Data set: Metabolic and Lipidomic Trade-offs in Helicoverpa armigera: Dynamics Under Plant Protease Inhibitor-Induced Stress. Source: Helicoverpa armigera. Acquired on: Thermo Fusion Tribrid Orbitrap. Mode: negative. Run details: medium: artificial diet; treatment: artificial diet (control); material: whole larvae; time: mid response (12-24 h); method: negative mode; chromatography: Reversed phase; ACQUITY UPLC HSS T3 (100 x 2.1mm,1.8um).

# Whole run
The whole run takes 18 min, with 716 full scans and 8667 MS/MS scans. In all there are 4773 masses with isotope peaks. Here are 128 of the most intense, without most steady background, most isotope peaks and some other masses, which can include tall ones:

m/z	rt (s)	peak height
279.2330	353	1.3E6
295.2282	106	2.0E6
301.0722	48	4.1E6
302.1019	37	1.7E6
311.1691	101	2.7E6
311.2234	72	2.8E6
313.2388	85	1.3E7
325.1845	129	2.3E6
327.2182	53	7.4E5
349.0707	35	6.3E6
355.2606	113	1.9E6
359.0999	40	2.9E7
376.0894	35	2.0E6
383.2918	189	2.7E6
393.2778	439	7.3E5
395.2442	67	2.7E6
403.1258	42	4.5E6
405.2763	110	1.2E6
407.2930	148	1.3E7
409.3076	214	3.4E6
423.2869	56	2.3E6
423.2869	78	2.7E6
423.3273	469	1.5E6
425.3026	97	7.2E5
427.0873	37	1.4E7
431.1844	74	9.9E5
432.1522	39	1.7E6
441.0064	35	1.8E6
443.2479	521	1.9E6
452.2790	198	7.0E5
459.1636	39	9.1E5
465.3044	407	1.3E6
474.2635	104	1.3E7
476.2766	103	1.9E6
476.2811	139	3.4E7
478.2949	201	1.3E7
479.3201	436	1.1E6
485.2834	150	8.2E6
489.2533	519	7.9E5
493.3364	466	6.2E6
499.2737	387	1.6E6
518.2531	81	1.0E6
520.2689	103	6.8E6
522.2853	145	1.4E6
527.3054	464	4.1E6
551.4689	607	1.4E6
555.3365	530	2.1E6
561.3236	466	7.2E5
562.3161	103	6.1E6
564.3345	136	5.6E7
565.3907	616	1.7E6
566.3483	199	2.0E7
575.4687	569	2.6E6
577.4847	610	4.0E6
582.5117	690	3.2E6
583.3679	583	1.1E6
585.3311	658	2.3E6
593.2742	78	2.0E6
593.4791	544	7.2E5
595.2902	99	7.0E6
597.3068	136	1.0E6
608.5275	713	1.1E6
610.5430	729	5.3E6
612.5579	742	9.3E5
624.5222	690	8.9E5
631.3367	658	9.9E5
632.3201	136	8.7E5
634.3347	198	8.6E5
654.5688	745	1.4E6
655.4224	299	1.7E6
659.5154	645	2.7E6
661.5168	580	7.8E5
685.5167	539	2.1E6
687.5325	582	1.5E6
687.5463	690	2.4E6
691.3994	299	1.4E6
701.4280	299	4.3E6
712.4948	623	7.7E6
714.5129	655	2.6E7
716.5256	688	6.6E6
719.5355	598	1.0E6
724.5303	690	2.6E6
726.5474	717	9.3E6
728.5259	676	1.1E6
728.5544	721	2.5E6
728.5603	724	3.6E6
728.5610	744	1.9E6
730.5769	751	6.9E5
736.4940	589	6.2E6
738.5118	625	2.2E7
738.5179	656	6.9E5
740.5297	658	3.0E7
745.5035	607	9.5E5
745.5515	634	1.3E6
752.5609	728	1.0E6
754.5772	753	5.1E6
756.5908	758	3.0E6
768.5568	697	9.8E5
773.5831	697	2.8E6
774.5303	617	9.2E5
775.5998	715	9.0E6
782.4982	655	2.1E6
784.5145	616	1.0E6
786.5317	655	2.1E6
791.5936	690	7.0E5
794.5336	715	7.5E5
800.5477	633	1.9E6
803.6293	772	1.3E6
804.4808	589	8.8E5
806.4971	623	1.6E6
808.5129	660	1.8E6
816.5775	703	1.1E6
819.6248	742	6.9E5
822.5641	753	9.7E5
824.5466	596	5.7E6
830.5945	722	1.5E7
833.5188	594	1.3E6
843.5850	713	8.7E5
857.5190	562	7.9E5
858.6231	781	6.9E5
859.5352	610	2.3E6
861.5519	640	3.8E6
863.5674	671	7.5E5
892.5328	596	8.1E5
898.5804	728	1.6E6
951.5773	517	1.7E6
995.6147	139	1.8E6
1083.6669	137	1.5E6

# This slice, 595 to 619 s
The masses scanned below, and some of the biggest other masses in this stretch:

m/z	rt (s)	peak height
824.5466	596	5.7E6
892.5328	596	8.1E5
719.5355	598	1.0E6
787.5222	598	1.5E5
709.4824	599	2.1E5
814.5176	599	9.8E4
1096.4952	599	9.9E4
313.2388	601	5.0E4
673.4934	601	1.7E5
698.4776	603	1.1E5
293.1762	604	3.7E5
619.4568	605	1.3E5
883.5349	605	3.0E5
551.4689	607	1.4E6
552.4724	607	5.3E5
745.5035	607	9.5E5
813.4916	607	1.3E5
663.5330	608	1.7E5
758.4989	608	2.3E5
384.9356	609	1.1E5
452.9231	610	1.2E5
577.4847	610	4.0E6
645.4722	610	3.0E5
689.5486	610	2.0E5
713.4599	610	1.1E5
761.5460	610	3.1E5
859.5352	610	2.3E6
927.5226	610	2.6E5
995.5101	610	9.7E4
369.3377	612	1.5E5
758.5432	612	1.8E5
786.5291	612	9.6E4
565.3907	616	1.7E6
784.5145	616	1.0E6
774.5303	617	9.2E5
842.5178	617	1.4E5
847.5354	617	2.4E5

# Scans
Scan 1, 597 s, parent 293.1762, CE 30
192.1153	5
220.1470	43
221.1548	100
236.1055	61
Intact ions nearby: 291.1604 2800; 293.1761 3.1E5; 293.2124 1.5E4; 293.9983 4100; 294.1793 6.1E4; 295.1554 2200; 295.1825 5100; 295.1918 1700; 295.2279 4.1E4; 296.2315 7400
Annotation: Level 4: C17H25O4-.
Peak formulas, by exact mass:
236.1055 C13H16O4-•
221.1548 C14H21O2- loss of C3H4O2
220.1470 C14H20O2-•

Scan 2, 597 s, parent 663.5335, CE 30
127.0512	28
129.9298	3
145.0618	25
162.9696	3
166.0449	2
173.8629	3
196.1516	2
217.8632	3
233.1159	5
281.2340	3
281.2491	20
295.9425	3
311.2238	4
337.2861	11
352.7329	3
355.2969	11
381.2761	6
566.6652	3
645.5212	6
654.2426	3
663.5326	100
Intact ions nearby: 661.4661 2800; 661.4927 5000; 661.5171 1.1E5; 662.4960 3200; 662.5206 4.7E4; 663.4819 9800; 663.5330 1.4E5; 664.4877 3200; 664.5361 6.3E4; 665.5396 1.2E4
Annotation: Ion C39H71N2O6-, likely [M-H]- of C39H72N2O6; structure open. (p = 0.93).
Peak formulas, by exact mass:
663.5326 C39H71N2O6- precursor
645.5212 C39H69N2O5- loss of H2O
381.2761 C21H37N2O4-
355.2969 C20H39N2O3-
337.2861 C20H37N2O2-
311.2238 C18H31O4-
281.2491 C18H33O2-
145.0618 C5H9N2O3-
127.0512 C5H7N2O2-
Possible structures for C39H72N2O6 [M-H]- (probability):
CCCCCCCCC=CCCCCCCCC(=O)OC(CCCCCCCC)CCCCCCC(=O)NC(CCC(N)=O)C(=O)O (in silico) 0.07
CCCCCCCCC=CCCCCCCCC(=O)OCCCCCCCCCCCCCCCC(=O)NC(CCC(N)=O)C(=O)O (in silico) 0.05
CCCCCCCCC=CCCCCCCCC(=O)OC(CCCCCCCCC)CCCCCC(=O)NC(CCC(N)=O)C(=O)O (in silico) 0.04
other 0.84

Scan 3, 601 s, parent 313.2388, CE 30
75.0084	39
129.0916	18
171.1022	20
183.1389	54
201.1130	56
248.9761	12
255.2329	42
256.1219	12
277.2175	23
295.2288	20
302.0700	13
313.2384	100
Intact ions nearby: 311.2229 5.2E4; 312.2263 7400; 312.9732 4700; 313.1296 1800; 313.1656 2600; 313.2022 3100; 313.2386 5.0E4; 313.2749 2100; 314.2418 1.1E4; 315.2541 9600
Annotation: Ion formula C18H33O4-; adduct and structure open. (p = 1.00).
Peak formulas, by exact mass:
313.2384 C18H33O4- precursor
295.2288 C18H31O3- loss of H2O
277.2175 C18H29O2- loss of 2 H2O
255.2329 C16H31O2- loss of C2H2O2
201.1130 C10H17O4-
183.1389 C11H19O2-
171.1022 C9H15O3-
129.0916 C7H13O2-
75.0084 C2H3O3-

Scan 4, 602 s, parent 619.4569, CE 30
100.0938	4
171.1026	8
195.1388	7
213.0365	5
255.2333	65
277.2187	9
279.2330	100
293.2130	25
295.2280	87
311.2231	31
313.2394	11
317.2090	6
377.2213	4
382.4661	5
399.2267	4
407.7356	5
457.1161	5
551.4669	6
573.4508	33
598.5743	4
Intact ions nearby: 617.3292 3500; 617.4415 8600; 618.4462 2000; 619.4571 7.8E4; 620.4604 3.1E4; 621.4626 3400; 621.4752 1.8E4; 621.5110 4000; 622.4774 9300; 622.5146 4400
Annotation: Ion formula C35H64NaO7-; adduct and structure open. This ion alone may not settle the call. (p = 0.98).
Peak formulas, by exact mass:
573.4508 C34H62NaO5- loss of CH2O2
317.2090 C18H30NaO3-
313.2394 C18H33O4-
311.2231 C18H31O4-
295.2280 C18H31O3-
293.2130 C18H29O3-
279.2330 C18H31O2-
277.2187 C18H29O2-
255.2333 C16H31O2-
195.1388 C12H19O2-
171.1026 C9H15O3-

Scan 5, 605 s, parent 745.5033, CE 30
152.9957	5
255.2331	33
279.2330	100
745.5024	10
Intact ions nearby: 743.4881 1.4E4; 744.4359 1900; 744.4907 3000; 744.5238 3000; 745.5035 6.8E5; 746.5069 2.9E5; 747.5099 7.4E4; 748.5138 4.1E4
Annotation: [M-H]- of PG 16:0_18:2, C40H75O10P (rule-based lipid annotation).
Peak formulas, by exact mass:
745.5024 C40H74O10P- precursor
279.2330 C18H31O2-
255.2331 C16H31O2-
152.9957 C3H6O5P-

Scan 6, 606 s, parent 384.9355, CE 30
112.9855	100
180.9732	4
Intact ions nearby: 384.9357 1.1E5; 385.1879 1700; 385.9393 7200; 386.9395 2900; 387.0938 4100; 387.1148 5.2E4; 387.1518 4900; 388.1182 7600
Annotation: Likely inorganic or metal-containing ion. (p = 0.65)

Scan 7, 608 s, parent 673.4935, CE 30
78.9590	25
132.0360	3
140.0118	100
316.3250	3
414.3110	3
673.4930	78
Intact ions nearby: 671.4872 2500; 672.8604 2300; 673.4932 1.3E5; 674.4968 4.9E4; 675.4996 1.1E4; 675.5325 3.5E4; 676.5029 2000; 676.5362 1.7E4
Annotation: Likely the lipid PE-Cer 34:2;O3 (C36H71N2O7P, [M-H]-). (p = 0.81).
Peak formulas, by exact mass:
673.4930 C36H70N2O7P- precursor
140.0118 C2H7NO4P-
78.9590 O3P-

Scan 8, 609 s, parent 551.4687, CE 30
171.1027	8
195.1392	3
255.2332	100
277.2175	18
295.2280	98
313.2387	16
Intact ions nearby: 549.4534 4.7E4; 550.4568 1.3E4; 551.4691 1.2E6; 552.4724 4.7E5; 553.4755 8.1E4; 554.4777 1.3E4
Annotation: Ion formula C34H63O5-; adduct and structure open. (p = 1.00).
Peak formulas, by exact mass:
313.2387 C18H33O4-
295.2280 C18H31O3-
277.2175 C18H29O2-
255.2332 C16H31O2-
171.1027 C9H15O3-

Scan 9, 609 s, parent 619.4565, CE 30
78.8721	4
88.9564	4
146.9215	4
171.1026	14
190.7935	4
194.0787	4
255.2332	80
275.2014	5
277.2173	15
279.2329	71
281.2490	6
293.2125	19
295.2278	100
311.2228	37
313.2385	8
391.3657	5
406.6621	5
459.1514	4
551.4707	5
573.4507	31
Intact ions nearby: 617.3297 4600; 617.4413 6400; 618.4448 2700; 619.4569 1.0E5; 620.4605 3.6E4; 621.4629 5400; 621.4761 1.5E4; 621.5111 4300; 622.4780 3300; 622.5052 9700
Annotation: Ion formula C35H64NaO7-; adduct and structure open. This ion alone may not settle the call. (p = 0.98).
Peak formulas, by exact mass:
573.4507 C34H62NaO5- loss of CH2O2
551.4707 C34H63O5- loss of CHNaO2
313.2385 C18H33O4-
311.2228 C18H31O4-
295.2278 C18H31O3-
293.2125 C18H29O3-
281.2490 C18H33O2-
279.2329 C18H31O2-
277.2173 C18H29O2-
275.2014 C18H27O2-
255.2332 C16H31O2-
171.1026 C9H15O3-

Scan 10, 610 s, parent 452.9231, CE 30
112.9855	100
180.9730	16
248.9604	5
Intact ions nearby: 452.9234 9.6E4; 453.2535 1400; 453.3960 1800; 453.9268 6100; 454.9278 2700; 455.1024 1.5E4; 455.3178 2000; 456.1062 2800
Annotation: Likely inorganic or metal-containing ion. (p = 0.80)

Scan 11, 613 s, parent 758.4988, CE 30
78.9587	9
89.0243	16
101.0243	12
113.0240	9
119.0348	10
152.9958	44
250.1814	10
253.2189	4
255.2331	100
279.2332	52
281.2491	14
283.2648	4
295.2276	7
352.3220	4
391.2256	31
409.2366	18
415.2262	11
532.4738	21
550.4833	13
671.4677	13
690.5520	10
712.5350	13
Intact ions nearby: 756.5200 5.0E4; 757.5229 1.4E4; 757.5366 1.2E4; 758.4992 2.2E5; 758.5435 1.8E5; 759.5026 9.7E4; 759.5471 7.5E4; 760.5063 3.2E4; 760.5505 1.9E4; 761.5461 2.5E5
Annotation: phosphatidylserine; PS 16:0_18:2; C40H74NO10P; [M-H]-.
Peak formulas, by exact mass:
671.4677 C37H68O8P- loss of C3H5NO2
550.4833 C34H64NO4-
532.4738 C34H62NO3-
391.2256 C19H36O6P-
295.2276 C18H31O3-
281.2491 C18H33O2-
279.2332 C18H31O2-
255.2331 C16H31O2-
250.1814 C15H24NO2-
152.9958 C3H6O5P-
119.0348 C4H7O4-
113.0240 C5H5O3-
101.0243 C4H5O3-
89.0243 C3H5O3-
78.9587 O3P-

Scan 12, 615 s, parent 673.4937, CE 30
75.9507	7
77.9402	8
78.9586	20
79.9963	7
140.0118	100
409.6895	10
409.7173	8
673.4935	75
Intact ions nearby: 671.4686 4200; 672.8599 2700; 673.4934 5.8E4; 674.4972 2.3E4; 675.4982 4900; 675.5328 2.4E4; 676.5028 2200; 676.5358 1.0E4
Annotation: Likely the lipid PE-Cer 34:2;O3 (C36H71N2O7P, [M-H]-). (p = 0.74).
Peak formulas, by exact mass:
673.4935 C36H70N2O7P- precursor
140.0118 C2H7NO4P-
78.9586 O3P-

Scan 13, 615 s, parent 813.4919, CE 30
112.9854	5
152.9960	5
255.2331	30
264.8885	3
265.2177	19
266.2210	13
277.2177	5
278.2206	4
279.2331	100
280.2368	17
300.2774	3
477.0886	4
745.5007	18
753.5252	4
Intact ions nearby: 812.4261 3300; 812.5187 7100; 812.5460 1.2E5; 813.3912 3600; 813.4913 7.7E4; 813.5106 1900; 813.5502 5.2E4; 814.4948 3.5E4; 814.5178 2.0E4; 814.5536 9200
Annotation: Elutes with scan 5, and together they fit one molecule, C40H75O10P, as [M-H]- there and [M-H+HCOONa]- here. That would make the ion C41H75NaO12P-.
Peak formulas, by exact mass:
279.2331 C18H31O2-
277.2177 C18H29O2-
265.2177 C17H29O2-
255.2331 C16H31O2-
112.9854 C2H2NaO4-

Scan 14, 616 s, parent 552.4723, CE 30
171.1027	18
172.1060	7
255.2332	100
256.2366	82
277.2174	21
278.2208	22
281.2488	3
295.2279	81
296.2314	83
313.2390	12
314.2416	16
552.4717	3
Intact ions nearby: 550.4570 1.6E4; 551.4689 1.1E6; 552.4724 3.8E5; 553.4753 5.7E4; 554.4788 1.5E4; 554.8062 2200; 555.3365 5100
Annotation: Ion C34H63O5-, likely [M-H]- of C34H64O5; structure open. (p = 0.92) Likely class: Fatty Acyls. The selected precursor is its M+1 isotope peak.

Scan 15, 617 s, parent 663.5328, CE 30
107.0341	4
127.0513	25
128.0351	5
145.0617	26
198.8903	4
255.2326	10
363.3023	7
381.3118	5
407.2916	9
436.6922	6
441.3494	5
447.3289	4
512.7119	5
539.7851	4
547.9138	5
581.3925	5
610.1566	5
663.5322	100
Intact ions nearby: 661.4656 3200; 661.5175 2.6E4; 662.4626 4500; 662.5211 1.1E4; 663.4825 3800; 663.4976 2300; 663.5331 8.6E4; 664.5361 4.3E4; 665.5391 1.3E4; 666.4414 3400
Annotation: Ion formula C39H71N2O6-; adduct and structure open. This scan alone may not settle the call. (p = 0.94).
Peak formulas, by exact mass:
663.5322 C39H71N2O6- precursor
407.2916 C23H39N2O4-
381.3118 C22H41N2O3-
363.3023 C22H39N2O2-
255.2326 C16H31O2-
145.0617 C5H9N2O3-
128.0351 C5H6NO3-
127.0513 C5H7N2O2-
107.0341 C3H7O4-

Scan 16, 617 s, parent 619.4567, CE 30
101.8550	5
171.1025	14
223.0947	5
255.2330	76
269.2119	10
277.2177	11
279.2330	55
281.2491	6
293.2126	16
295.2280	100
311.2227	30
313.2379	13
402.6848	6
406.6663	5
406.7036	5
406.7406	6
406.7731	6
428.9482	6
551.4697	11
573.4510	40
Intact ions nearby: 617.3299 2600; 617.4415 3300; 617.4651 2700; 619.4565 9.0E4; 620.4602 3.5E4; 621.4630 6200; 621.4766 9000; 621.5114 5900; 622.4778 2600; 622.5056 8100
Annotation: Best ion formula, uncertain: C37H63O7-. This ion alone may not settle the call. (p = 0.89).
Peak formulas, by exact mass:
573.4510 C36H61O5- loss of CH2O2
313.2379 C18H33O4-
311.2227 C18H31O4-
295.2280 C18H31O3-
293.2126 C18H29O3-
281.2491 C18H33O2-
279.2330 C18H31O2-
277.2177 C18H29O2-
269.2119 C16H29O3-
255.2330 C16H31O2-
171.1025 C9H15O3-

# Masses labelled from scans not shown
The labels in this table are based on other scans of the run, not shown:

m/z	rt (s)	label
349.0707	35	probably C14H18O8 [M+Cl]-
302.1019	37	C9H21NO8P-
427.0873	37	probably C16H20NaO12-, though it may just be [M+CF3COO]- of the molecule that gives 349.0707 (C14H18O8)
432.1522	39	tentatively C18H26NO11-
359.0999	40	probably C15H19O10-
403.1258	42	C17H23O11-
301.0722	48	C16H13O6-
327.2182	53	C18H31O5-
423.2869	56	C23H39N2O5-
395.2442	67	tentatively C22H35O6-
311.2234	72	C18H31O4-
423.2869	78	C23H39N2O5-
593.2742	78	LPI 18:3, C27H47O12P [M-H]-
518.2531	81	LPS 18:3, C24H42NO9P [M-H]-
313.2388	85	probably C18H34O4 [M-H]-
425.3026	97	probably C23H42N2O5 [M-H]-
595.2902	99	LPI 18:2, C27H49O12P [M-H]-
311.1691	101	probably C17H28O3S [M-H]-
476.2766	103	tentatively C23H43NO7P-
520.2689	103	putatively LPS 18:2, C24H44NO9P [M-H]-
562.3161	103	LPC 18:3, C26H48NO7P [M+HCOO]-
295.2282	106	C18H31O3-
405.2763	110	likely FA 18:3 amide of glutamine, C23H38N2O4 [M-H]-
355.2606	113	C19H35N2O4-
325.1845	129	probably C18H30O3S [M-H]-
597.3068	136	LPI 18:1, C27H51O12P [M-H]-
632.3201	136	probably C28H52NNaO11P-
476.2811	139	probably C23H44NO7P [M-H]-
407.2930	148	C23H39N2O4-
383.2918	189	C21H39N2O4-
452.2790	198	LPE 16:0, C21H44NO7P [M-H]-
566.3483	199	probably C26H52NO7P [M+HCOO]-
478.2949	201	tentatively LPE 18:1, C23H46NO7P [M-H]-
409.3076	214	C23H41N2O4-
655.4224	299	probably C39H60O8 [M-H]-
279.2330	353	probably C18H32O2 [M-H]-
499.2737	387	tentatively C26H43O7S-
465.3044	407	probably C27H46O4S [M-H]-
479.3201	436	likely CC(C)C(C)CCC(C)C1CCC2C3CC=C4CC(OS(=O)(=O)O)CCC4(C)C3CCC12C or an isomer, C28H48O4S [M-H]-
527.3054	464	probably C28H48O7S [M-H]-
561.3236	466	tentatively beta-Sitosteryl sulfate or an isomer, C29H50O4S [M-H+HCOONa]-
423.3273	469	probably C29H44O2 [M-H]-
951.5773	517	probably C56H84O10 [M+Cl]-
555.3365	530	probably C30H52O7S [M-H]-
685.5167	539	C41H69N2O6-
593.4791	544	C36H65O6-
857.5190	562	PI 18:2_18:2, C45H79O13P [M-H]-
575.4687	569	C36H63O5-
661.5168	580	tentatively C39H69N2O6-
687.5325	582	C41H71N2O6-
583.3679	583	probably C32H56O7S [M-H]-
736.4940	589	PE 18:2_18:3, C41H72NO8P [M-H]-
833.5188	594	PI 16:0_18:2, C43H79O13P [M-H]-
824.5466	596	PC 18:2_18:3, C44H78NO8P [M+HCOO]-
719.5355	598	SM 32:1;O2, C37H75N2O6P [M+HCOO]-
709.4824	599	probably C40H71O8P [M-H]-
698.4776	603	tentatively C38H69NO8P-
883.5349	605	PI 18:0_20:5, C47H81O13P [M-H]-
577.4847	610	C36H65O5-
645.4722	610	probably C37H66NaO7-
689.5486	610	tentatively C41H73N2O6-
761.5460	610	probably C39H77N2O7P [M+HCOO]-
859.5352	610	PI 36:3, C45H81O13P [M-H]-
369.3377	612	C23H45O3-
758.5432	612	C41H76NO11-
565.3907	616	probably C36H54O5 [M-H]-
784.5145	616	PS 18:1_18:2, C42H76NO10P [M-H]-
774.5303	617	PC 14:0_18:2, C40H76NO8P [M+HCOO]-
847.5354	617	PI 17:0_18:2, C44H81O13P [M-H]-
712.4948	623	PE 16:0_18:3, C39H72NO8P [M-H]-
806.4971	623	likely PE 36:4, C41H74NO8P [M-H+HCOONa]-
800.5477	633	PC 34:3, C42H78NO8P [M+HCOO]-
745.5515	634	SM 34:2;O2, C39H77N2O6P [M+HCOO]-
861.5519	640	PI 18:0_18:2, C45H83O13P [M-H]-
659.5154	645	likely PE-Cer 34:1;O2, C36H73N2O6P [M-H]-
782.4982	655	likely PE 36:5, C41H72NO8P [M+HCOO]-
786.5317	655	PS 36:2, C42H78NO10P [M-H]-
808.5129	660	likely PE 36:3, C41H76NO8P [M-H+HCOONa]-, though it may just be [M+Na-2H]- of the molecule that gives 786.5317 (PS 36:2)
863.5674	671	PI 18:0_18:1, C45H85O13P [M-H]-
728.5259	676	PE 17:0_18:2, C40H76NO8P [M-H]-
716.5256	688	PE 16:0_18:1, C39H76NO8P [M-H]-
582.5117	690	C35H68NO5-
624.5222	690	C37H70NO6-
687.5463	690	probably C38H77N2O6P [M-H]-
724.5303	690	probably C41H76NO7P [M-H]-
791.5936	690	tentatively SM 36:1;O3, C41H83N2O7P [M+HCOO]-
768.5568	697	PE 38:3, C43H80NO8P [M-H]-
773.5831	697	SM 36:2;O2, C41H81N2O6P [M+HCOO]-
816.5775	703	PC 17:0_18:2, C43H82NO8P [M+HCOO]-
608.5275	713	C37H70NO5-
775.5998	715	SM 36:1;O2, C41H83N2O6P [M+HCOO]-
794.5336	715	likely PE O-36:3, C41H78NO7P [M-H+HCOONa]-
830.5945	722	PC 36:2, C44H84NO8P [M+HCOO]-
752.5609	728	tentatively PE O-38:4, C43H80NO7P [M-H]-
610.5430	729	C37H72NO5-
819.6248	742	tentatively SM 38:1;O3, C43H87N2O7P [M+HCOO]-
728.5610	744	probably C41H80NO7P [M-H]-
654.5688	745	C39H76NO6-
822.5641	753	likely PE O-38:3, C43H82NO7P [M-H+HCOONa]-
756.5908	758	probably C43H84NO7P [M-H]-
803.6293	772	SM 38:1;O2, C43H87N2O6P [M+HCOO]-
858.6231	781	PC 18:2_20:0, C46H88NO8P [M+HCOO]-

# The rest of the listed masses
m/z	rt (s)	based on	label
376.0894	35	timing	probably [M+NO3]- of the molecule that gives 349.0707 (C14H18O8)
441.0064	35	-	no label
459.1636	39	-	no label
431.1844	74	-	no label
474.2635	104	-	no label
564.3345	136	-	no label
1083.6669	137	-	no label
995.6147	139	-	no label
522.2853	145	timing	probably [M+HCOO]- of the molecule that gives 476.2811 (C23H44NO7P)
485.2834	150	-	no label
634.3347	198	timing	probably [M+HCOO+HCOONa]- of the molecule that gives 566.3483 (C26H52NO7P)
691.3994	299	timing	probably [M+Cl]- of the molecule that gives 655.4224 (C39H60O8)
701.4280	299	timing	probably [M+HCOO]- of the molecule that gives 655.4224 (C39H60O8)
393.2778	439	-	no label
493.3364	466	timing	probably [M-H]- of the molecule that gives 561.3236 (tentatively beta-Sitosteryl sulfate or an isomer)
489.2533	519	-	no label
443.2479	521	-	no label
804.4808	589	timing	probably [M-H+HCOONa]- of the molecule that gives 736.4940 (PE 18:2_18:3)
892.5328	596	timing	probably [M+HCOO+HCOONa]- of the molecule that gives 824.5466 (PC 18:2_18:3)
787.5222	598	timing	probably [M+HCOO+HCOONa]- of the molecule that gives 719.5355 (SM 32:1;O2)
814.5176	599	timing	probably [M+Cl]- of the molecule that gives 824.5466 (PC 18:2_18:3)
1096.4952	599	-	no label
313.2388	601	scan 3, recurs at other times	C18H33O4- (perhaps background, or a peak's tail)
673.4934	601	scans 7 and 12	likely PE-Cer 34:2;O3, C36H71N2O7P [M-H]-
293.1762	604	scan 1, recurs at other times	C17H25O4- (perhaps background, or a peak's tail)
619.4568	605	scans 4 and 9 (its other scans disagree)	probably C35H64NaO7-
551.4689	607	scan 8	C34H63O5-
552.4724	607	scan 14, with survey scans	probably an isotope peak of 551.4689
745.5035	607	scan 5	PG 16:0_18:2 or its isomer BMP, C40H75O10P [M-H]-
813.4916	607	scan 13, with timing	probably [M-H+HCOONa]- of the molecule that gives 745.5035 (PG 16:0_18:2 or its isomer BMP)
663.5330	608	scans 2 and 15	probably C39H72N2O6 [M-H]-
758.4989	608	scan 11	PS 16:0_18:2, C40H74NO10P [M-H]-
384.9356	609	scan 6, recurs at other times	probably an inorganic or metal-containing ion (perhaps background, or a peak's tail)
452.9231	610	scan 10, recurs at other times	probably an inorganic or metal-containing ion (perhaps background, or a peak's tail)
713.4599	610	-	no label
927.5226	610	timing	probably [M-H+HCOONa]- of the molecule that gives 859.5352 (PI 36:3)
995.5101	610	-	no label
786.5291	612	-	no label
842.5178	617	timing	probably [M+HCOO+HCOONa]- of the molecule that gives 774.5303 (PC 14:0_18:2)
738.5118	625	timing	probably [M-H]- of the molecule that gives 806.4971 (likely PE 36:4)
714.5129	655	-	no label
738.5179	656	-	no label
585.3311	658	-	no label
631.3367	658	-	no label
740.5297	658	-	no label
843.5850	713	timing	probably [M+HCOO+HCOONa]- of the molecule that gives 775.5998 (SM 36:1;O2)
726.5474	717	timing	probably [M-H]- of the molecule that gives 794.5336 (likely PE O-36:3)
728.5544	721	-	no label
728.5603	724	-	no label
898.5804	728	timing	probably [M+HCOO+HCOONa]- of the molecule that gives 830.5945 (PC 36:2)
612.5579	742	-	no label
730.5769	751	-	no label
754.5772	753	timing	probably [M-H]- of the molecule that gives 822.5641 (likely PE O-38:3)

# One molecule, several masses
- At 35 s, 2 masses probably come from one molecule, C14H18O8: 349.0707 [M+Cl]- and 376.0894 [M+NO3]-.
- At 139 s, 2 masses probably come from one molecule, C23H44NO7P: 476.2811 [M-H]- and 522.2853 [M+HCOO]-.
- At 199 s, 2 masses probably come from one molecule, C26H52NO7P: 566.3483 [M+HCOO]- and 634.3347 [M+HCOO+HCOONa]-.
- At 299 s, 3 masses probably come from one molecule, C39H60O8: 655.4224 [M-H]-, 701.4280 [M+HCOO]- and 691.3994 [M+Cl]-.
- At 466 s, 2 masses probably come from one molecule, tentatively beta-Sitosteryl sulfate or an isomer (C29H50O4S): 561.3236 [M-H+HCOONa]- and 493.3364 [M-H]-.
- At 589 s, 2 masses probably come from one molecule, PE 18:2_18:3 (C41H72NO8P): 736.4940 [M-H]- and 804.4808 [M-H+HCOONa]-.
- At 596 s, 3 masses probably come from one molecule, PC 18:2_18:3 (C44H78NO8P): 824.5466 [M+HCOO]-, 814.5176 [M+Cl]- and 892.5328 [M+HCOO+HCOONa]-.
- At 598 s, 2 masses probably come from one molecule, SM 32:1;O2 (C37H75N2O6P): 719.5355 [M+HCOO]- and 787.5222 [M+HCOO+HCOONa]-.
- At 607 s, 2 masses probably come from one molecule, PG 16:0_18:2 or its isomer BMP (C40H75O10P): 745.5035 [M-H]- and 813.4916 [M-H+HCOONa]-.
- At 610 s, 2 masses probably come from one molecule, PI 36:3 (C45H81O13P): 859.5352 [M-H]- and 927.5226 [M-H+HCOONa]-.
- At 617 s, 2 masses probably come from one molecule, PC 14:0_18:2 (C40H76NO8P): 774.5303 [M+HCOO]- and 842.5178 [M+HCOO+HCOONa]-.
- At 623 s, 2 masses probably come from one molecule, likely PE 36:4 (C41H74NO8P): 806.4971 [M-H+HCOONa]- and 738.5118 [M-H]-.
- At 715 s, 2 masses probably come from one molecule, SM 36:1;O2 (C41H83N2O6P): 775.5998 [M+HCOO]- and 843.5850 [M+HCOO+HCOONa]-.
- At 715 s, 2 masses probably come from one molecule, likely PE O-36:3 (C41H78NO7P): 794.5336 [M-H+HCOONa]- and 726.5474 [M-H]-.
- At 722 s, 2 masses probably come from one molecule, PC 36:2 (C44H84NO8P): 830.5945 [M+HCOO]- and 898.5804 [M+HCOO+HCOONa]-.
- At 753 s, 2 masses probably come from one molecule, likely PE O-38:3 (C43H82NO7P): 822.5641 [M-H+HCOONa]- and 754.5772 [M-H]-.